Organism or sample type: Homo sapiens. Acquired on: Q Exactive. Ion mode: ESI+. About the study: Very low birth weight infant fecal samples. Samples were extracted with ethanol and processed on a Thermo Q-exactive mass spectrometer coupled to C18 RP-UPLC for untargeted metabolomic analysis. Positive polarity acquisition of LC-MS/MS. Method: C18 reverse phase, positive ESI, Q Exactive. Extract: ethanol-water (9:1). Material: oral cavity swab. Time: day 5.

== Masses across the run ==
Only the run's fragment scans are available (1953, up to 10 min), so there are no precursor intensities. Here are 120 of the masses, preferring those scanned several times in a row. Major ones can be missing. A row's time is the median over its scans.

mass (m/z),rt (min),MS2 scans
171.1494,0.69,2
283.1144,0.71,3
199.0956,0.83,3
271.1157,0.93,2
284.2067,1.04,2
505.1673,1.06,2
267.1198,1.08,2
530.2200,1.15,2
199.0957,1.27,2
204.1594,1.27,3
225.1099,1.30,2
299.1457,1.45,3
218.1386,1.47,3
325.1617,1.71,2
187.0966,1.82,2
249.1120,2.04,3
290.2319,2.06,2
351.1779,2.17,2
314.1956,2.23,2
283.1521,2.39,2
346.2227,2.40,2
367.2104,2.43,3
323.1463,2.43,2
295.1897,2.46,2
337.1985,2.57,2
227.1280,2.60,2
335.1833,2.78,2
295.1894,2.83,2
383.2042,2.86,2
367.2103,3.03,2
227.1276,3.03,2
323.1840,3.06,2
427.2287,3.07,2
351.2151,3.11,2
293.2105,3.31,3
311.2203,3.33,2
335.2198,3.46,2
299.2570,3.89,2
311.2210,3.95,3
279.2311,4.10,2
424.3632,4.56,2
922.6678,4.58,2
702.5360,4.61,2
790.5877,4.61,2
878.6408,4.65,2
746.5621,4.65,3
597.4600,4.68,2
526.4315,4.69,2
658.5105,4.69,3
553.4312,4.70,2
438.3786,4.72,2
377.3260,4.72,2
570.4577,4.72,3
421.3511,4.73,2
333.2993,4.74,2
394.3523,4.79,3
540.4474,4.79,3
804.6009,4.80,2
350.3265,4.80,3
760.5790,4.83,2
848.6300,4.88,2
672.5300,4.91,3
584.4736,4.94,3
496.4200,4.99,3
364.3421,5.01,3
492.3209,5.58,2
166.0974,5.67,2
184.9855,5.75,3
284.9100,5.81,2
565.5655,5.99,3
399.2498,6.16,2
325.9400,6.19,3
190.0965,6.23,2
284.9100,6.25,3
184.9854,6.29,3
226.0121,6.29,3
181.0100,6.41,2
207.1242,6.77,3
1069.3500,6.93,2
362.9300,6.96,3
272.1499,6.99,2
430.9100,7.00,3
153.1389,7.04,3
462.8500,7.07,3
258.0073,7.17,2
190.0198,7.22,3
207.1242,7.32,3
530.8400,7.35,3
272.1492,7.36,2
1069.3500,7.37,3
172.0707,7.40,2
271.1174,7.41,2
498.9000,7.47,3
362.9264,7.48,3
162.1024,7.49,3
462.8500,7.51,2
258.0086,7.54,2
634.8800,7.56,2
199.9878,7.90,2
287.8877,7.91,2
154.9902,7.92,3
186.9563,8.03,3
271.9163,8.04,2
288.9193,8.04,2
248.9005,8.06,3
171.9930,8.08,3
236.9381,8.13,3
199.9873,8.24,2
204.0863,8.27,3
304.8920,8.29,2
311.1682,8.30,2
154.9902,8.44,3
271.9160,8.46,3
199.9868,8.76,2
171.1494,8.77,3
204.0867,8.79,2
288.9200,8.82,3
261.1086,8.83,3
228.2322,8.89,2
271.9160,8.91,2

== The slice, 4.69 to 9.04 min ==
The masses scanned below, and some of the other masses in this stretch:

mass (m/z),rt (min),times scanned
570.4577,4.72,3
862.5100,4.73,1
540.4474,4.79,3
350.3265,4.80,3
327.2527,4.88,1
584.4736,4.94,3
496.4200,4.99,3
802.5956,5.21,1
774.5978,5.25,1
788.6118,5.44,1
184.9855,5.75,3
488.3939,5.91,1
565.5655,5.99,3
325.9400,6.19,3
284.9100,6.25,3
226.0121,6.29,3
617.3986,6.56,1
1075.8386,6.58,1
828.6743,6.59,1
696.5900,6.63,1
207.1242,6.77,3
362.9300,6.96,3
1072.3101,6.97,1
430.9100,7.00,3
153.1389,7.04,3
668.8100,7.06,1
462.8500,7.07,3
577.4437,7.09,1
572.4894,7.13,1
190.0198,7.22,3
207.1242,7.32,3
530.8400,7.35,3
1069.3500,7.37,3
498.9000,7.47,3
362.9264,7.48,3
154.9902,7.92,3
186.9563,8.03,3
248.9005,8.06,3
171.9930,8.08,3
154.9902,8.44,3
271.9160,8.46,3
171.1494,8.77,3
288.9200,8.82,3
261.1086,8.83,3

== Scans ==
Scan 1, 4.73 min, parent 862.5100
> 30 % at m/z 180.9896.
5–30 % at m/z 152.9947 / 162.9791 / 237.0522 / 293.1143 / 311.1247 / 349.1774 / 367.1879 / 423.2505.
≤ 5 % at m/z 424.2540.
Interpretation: Best ion formula, uncertain: C41H77NNaO16+. This ion alone may not settle the call. Estimated probability 0.52.

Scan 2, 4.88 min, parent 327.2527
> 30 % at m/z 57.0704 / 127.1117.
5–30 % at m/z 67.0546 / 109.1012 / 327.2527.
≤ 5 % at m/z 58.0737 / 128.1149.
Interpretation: Best ion formula, uncertain: C19H35O4+.
Peaks:
- 57.0704 C4H9+
- 67.0546 C5H7+
- 109.1012 C8H13+
- 127.1117 C8H15O+
- 327.2527 C19H35O4+ (precursor)

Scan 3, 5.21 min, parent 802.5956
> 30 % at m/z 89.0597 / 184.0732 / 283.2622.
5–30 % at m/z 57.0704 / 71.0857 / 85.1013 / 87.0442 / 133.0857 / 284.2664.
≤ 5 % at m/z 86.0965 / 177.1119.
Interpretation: By mass alone: 89.0597 C4H9O2+, 87.0442 C4H7O2+, 85.1013 C6H13+, 71.0857 C5H11+, 57.0704 C4H9+. Possible markers: 89.0597 (polyethylene glycol unit).

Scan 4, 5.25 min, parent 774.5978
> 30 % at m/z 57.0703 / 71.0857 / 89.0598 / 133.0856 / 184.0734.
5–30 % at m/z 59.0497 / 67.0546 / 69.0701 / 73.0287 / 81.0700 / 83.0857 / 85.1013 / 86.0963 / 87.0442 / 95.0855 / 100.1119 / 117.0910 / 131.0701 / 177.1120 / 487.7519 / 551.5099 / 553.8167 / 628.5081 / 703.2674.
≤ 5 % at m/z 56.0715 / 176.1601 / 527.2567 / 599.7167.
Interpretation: Fragments are those of a phosphatidylcholine. Mass fits PC 35:1, C43H84NO8P, as [M+H]+.
Peaks:
- 57.0703 C4H9+
- 59.0497 C3H7O+
- 67.0546 C5H7+
- 69.0701 C5H9+
- 71.0857 C5H11+
- 73.0287 C3H5O2+
- 81.0700 C6H9+
- 83.0857 C6H11+
- 85.1013 C6H13+
- 86.0963 C5H12N+
- 87.0442 C4H7O2+
- 95.0855 C7H11+
- 100.1119 C6H14N+
- 117.0910 C6H13O2+
- 131.0701 C6H11O3+
- 184.0734 C5H15NO4P+
- 628.5081 C36H71NO5P+

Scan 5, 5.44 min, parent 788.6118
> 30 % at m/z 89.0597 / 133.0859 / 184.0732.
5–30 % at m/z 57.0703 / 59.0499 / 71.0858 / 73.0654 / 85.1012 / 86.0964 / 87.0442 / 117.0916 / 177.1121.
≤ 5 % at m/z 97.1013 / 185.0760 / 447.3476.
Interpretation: Lipid: PC 36:1 (C44H86NO8P, [M+H]+).
Peaks:
- 57.0703 C4H9+
- 59.0499 C3H7O+
- 71.0858 C5H11+
- 73.0654 C4H9O+
- 85.1012 C6H13+
- 86.0964 C5H12N+
- 87.0442 C4H7O2+
- 97.1013 C7H13+
- 117.0916 C6H13O2+
- 184.0732 C5H15NO4P+

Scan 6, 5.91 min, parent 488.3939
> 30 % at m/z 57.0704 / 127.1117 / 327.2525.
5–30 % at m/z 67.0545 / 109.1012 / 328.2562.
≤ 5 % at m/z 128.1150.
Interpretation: Best ion formula, uncertain: C27H54NO6+.
Peaks:
- 57.0704 C4H9+
- 67.0545 C5H7+
- 109.1012 C8H13+
- 127.1117 C8H15O+
- 327.2525 C19H35O4+

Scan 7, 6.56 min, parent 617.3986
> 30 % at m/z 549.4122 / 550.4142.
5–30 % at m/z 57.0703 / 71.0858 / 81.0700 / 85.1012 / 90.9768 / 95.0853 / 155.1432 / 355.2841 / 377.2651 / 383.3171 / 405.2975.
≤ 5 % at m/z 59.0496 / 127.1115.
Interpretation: By mass alone: 95.0853 C7H11+, 85.1012 C6H13+, 81.0700 C6H9+, 71.0858 C5H11+, 57.0703 C4H9+.

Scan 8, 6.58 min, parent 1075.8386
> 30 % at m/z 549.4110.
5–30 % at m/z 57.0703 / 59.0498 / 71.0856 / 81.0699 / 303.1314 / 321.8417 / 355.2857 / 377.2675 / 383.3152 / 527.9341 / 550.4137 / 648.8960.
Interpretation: The ion is C62H116NaO12+. Some main peaks are unassigned, so the spectrum may be mixed.

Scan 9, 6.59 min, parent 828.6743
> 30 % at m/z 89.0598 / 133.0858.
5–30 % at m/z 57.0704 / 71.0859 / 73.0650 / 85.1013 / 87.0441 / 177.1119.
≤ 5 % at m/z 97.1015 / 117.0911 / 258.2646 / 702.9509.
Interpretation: Best ion formula, uncertain: C44H94NO12+. Estimated probability 0.69.
Peaks:
- 57.0704 C4H9+
- 71.0859 C5H11+
- 73.0650 C4H9O+
- 85.1013 C6H13+
- 87.0441 C4H7O2+
- 97.1015 C7H13+
- 117.0911 C6H13O2+
Ranked candidates for C44H90O12 [M+NH4]+:
- 17% CCCCCCCCCCCCCCCCCCCCCCOCCOCCOCCOCCOCCOCCOCCOCCOCCOCCOCCO (in silico)
- 83% not listed

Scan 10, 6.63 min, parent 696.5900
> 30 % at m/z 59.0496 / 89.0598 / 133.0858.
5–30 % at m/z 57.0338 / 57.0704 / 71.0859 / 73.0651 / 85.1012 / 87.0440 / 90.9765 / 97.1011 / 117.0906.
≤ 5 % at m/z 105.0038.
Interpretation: By mass alone: 97.1011 C7H13+, 89.0598 C4H9O2+, 87.0440 C4H7O2+, 85.1012 C6H13+, 71.0859 C5H11+, 59.0496 C3H7O+, 57.0704 C4H9+, 57.0338 C3H5O+. Possible markers: 89.0598 (polyethylene glycol unit).

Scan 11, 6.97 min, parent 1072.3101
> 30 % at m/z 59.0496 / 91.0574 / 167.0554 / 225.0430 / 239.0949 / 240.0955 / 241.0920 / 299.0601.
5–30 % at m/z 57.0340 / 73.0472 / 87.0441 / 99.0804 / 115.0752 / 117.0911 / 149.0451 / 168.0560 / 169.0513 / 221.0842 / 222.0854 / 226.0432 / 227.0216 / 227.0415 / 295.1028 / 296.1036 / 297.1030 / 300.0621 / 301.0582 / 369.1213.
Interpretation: Likely siloxane background ion. This scan alone may not settle the call. Estimated probability 0.93.

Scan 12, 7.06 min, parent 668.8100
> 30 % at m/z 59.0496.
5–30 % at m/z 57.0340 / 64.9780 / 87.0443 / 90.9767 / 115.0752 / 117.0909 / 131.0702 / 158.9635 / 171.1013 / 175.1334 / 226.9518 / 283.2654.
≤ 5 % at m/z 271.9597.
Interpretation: By mass alone: 87.0443 C4H7O2+, 59.0496 C3H7O+, 57.0340 C3H5O+.

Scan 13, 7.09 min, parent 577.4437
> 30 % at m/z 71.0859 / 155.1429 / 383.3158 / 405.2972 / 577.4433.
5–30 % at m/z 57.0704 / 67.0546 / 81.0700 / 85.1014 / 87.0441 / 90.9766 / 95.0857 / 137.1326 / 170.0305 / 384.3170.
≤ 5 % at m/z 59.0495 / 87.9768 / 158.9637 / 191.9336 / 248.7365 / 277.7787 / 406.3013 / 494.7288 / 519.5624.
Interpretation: Best ion formula, uncertain: C33H62NaO6+.
Peaks:
- 57.0704 C4H9+
- 59.0495 C3H7O+
- 67.0546 C5H7+
- 71.0859 C5H11+
- 81.0700 C6H9+
- 85.1014 C6H13+
- 87.0441 C4H7O2+
- 95.0857 C7H11+
- 137.1326 C10H17+
- 155.1429 C10H19O+
- 405.2972 C23H42NaO4+
- 577.4433 C33H62NaO6+ (precursor)

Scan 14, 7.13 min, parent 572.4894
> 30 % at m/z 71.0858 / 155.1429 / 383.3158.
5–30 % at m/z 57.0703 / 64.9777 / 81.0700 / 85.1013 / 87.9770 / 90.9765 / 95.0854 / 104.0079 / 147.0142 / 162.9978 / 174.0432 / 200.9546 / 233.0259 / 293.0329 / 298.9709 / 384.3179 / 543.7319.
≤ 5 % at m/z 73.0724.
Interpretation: Lipid: TG 30:0 (C33H62O6, [M+NH4]+).
Peaks:
- 57.0703 C4H9+
- 71.0858 C5H11+
- 81.0700 C6H9+
- 85.1013 C6H13+
- 95.0854 C7H11+
- 155.1429 C10H19O+
- 383.3158 C23H43O4+

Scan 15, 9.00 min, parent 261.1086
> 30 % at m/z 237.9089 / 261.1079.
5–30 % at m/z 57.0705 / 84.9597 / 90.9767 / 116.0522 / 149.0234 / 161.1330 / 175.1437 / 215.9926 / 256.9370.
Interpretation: Likely inorganic or metal-containing ion. Estimated probability 0.80.

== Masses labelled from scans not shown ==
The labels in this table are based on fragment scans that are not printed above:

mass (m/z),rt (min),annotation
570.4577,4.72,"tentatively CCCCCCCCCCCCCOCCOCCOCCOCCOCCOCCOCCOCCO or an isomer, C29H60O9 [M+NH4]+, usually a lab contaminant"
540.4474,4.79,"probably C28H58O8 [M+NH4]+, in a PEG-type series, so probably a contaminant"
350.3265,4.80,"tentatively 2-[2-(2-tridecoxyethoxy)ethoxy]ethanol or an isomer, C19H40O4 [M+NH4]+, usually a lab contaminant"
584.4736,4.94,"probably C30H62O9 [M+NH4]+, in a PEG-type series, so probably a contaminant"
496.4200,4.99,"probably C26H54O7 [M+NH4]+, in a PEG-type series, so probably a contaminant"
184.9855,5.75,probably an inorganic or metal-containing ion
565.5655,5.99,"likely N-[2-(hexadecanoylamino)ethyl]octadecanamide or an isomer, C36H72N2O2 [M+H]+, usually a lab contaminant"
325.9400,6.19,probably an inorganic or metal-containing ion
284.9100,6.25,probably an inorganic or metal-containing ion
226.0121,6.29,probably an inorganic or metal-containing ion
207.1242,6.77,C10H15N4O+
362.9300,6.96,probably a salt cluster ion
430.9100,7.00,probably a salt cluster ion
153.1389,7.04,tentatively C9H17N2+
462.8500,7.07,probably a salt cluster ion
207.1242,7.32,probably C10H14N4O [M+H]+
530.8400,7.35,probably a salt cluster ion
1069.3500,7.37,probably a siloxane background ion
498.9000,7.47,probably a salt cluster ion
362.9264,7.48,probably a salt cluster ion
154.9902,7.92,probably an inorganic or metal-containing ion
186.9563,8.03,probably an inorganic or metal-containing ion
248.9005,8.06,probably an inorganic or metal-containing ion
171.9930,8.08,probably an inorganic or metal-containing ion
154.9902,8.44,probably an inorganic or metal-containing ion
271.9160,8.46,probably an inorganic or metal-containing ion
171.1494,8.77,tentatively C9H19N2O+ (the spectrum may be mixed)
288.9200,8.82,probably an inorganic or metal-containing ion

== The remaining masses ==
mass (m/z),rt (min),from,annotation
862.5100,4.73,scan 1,tentatively C41H77NNaO16+
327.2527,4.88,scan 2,tentatively C19H35O4+
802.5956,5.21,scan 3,unlabelled
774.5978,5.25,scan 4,"PC 35:1, C43H84NO8P [M+H]+"
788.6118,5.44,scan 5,"PC 36:1, C44H86NO8P [M+H]+"
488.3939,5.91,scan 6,tentatively C27H54NO6+
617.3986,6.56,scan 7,unlabelled
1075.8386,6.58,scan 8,probably C62H116NaO12+ (the spectrum may be mixed)
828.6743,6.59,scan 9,tentatively C44H94NO12+
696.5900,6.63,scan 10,unlabelled
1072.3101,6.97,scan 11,probably a siloxane background ion
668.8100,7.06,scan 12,unlabelled
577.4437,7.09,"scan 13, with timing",probably [M+Na]+ of the molecule that gives 572.4894 (TG 30:0)
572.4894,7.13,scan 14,"TG 30:0, C33H62O6 [M+NH4]+"
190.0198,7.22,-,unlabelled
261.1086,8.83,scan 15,probably an inorganic or metal-containing ion

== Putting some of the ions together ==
- At 7.13 min, 2 masses probably come from one molecule, TG 30:0 (C33H62O6): 572.4894 [M+NH4]+ and 577.4437 [M+Na]+.